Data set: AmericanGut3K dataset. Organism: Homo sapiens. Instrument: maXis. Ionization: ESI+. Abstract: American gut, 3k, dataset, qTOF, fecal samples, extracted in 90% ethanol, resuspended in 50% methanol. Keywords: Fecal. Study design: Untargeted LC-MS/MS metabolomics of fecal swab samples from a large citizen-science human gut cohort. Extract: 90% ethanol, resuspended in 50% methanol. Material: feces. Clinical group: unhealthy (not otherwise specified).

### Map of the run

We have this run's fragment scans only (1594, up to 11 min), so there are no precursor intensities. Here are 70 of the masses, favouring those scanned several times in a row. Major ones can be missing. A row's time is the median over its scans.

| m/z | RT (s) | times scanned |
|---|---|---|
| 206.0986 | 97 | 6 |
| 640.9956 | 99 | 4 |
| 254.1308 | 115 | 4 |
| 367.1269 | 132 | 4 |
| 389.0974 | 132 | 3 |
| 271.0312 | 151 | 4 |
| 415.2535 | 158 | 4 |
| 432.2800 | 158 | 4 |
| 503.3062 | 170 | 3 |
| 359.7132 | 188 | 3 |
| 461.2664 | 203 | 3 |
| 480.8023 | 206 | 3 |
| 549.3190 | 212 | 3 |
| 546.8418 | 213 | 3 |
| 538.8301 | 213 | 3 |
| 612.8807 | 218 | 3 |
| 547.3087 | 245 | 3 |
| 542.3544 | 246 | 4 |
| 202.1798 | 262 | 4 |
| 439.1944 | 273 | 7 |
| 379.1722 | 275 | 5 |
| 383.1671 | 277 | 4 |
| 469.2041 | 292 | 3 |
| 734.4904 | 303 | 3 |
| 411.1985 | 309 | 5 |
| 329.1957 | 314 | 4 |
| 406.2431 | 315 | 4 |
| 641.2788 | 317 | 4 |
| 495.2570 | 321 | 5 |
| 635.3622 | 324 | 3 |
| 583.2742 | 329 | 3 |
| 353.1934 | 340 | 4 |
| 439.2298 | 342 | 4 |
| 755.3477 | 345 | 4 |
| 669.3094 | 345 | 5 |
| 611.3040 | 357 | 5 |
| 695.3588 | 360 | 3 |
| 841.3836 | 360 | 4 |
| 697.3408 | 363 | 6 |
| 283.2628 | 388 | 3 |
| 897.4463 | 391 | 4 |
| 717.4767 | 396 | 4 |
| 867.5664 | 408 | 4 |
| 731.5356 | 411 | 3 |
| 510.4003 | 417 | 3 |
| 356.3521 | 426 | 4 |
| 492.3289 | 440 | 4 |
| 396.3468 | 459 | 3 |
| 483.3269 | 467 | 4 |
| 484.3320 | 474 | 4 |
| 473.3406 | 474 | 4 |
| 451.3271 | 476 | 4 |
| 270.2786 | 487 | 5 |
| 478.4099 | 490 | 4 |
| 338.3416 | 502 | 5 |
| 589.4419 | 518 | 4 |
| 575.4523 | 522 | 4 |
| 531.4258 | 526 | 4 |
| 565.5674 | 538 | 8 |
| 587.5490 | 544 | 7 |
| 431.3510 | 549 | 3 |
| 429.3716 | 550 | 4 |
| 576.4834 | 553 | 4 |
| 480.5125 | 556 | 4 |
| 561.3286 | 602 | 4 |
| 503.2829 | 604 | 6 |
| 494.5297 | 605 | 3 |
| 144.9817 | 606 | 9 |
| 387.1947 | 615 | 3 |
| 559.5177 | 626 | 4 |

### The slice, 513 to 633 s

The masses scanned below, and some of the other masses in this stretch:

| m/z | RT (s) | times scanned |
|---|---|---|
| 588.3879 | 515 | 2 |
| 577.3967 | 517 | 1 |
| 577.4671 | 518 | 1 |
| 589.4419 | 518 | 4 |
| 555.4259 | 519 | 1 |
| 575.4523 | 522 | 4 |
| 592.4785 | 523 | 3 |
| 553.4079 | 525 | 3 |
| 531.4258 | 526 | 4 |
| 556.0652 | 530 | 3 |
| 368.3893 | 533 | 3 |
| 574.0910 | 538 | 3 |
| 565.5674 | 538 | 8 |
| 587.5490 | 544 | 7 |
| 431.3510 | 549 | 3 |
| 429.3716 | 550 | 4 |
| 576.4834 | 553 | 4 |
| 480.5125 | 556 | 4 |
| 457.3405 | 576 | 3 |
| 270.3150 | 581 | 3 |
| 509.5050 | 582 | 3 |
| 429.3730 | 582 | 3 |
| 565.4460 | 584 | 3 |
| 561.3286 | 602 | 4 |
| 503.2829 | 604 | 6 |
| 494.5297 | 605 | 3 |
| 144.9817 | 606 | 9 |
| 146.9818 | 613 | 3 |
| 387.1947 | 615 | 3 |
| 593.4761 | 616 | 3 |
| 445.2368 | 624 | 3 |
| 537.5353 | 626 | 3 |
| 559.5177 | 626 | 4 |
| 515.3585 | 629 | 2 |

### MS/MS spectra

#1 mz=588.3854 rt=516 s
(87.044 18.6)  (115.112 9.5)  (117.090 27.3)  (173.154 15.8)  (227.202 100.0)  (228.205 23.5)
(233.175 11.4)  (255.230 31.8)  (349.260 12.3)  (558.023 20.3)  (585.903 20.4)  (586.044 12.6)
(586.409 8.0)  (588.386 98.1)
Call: Small ions: 115.112 C7H15O+, 87.044 C4H7O2+. No formula scored well. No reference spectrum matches.

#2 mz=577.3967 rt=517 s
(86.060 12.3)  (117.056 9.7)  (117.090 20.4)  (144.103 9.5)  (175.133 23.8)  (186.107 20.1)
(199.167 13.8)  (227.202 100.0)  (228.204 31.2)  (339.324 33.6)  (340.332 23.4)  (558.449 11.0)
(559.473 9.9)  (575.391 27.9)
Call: Best ion formula, uncertain: C30H57O10+. A better scan would help confirm this.

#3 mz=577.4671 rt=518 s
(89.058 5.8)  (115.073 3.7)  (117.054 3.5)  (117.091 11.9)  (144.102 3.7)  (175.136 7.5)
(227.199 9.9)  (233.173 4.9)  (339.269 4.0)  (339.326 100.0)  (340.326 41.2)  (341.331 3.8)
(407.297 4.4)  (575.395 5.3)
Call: Ion C32H65O8+, likely [M+H]+ of C32H64O8; structure open. (p = 0.87).
Fragment ions:
m/z 407.297 C21H43O7+
m/z 339.326 C22H43O2+
m/z 233.173 C12H25O4+
m/z 227.199 C14H27O2+
m/z 117.091 C6H13O2+
Possible structures for C32H64O8 [M+H]+ (probability):
0.11 CCCCCCCCCCCCCCCCCC(=O)OCCCCOCCOCCOCCOCCOCCO
0.10 CCCCCCCCCCCCCCCCCCCC(=O)OCCOCCOCCOCCOCCOCCO (in silico)
0.79 something else

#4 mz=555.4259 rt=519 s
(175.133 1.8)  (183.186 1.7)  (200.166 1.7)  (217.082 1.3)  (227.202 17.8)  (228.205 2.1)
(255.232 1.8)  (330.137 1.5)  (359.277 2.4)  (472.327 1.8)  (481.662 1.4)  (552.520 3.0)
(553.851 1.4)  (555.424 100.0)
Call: Best ion formula, uncertain: C30H60NaO7+. A better scan would help confirm this.

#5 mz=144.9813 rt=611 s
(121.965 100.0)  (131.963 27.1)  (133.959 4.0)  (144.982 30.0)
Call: Reads as inorganic or metal-containing ion. (p = 0.80)

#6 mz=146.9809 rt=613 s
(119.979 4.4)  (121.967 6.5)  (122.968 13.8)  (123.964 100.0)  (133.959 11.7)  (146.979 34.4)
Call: Reads as inorganic or metal-containing ion. (p = 0.80)

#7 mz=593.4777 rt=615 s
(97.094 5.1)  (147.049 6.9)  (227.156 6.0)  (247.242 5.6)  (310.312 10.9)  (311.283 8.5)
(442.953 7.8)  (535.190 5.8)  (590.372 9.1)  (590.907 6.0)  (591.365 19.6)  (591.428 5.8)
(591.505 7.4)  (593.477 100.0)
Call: Best ion formula, uncertain: C36H65O6+. A better scan would help confirm this.

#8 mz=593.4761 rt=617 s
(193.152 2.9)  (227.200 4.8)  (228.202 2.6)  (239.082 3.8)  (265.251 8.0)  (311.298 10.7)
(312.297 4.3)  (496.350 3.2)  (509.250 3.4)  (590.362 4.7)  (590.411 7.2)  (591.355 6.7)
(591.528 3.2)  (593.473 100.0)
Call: Best ion formula, uncertain: C36H65O6+.

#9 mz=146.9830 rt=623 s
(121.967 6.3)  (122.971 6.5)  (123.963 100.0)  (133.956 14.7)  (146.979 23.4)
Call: Reads as inorganic or metal-containing ion. (p = 0.80)

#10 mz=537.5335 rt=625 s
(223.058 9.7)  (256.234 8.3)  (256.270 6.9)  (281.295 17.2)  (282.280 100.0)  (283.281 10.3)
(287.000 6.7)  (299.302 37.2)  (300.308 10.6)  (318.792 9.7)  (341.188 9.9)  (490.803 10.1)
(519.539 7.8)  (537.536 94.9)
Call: Best ion formula, uncertain: C34H69N2O2+. (p = 0.58).
Fragment ions:
m/z 537.536 precursor
m/z 282.280 C18H36NO+
m/z 281.295 C18H37N2+
Possible structures for C34H68N2O2 [M+H]+ (probability):
0.29 N-[2-(hexadecanoylamino)ethyl]hexadecanamide, CCCCCCCCCCCCCCCC(=O)NCCNC(=O)CCCCCCCCCCCCCCC
0.04 2-hexyl-N-[2-(2-hexyldecanoylamino)ethyl]decanamide, CCCCCCCCC(CCCCCC)C(=O)NCCNC(=O)C(CCCCCC)CCCCCCCC
0.67 something else

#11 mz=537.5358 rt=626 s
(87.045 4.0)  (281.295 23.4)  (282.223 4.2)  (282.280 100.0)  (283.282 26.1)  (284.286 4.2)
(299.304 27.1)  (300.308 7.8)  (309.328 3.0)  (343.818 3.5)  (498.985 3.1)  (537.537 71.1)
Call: [M+H]+ of C34H68N2O2; a weak lead is N-[2-(hexadecanoylamino)ethyl]hexadecanamide, CCCCCCCCCCCCCCCC(=O)NCCNC(=O)CCCCCCCCCCCCCCC or something close to it. A better scan would help confirm this. (p = 0.70).
Fragment ions:
m/z 537.537 precursor
m/z 299.304 C18H39N2O+
m/z 282.280 C18H36NO+
m/z 281.295 C18H37N2+

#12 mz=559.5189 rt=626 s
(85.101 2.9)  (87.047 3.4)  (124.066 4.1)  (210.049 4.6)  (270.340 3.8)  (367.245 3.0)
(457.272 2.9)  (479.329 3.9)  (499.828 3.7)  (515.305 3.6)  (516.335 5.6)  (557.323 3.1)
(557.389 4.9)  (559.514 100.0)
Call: Appears at about the same time as scan 11, and together they fit one molecule, C34H68N2O2, as [M+H]+ there and [M+Na]+ here. The ion is then C34H68N2NaO2+.

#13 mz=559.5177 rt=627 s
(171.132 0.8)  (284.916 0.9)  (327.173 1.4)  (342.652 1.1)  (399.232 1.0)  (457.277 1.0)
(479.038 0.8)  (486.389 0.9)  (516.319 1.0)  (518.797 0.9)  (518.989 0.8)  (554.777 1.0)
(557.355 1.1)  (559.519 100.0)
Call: Appears at about the same time as scan 11, and together they fit one molecule, C34H68N2O2, as [M+H]+ there and [M+Na]+ here. That would make the ion C34H68N2NaO2+.

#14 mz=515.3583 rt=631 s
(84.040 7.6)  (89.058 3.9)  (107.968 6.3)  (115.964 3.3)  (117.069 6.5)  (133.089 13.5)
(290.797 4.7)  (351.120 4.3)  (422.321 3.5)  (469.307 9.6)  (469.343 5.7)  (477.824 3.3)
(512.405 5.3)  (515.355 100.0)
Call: Best ion formula, uncertain: C28H51O8+.

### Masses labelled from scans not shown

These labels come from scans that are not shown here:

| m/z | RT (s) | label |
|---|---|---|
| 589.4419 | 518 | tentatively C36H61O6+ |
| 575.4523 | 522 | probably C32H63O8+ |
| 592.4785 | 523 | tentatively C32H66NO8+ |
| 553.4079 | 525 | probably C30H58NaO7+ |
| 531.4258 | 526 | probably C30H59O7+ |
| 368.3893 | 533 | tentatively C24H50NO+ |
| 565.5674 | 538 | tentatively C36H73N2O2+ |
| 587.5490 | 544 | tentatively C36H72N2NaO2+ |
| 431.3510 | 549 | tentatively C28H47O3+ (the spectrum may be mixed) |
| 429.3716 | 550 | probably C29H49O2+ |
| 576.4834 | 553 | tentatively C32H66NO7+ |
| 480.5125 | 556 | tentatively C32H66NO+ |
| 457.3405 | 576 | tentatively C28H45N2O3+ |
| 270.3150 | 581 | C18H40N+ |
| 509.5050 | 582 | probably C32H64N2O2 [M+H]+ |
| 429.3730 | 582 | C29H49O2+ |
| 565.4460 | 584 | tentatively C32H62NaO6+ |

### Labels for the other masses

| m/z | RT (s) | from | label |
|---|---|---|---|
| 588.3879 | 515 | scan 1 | unknown |
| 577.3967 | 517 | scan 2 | tentatively C30H57O10+ |
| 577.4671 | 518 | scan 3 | probably C32H64O8 [M+H]+ |
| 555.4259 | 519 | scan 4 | tentatively C30H60NaO7+ |
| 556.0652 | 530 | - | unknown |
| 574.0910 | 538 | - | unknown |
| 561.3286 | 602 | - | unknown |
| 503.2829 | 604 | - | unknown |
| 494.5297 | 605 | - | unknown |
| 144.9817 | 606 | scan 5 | probably an inorganic or metal-containing ion |
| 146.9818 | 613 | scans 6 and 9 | probably an inorganic or metal-containing ion |
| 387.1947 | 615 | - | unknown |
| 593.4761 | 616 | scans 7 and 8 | tentatively C36H65O6+ |
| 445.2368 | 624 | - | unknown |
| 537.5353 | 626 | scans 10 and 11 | tentatively N-[2-(hexadecanoylamino)ethyl]hexadecanamide or an isomer, C34H68N2O2 [M+H]+, usually a lab contaminant |
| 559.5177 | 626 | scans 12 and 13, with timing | probably [M+Na]+ of the molecule that gives 537.5353 (tentatively N-[2-(hexadecanoylamino)ethyl]hexadecanamide or an isomer), usually a lab contaminant |
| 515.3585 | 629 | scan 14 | tentatively C28H51O8+ |

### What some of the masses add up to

- At 626 s, 2 masses probably come from one molecule, tentatively N-[2-(hexadecanoylamino)ethyl]hexadecanamide or an isomer (C34H68N2O2), usually a lab contaminant: 537.5353 [M+H]+ and 559.5177 [M+Na]+.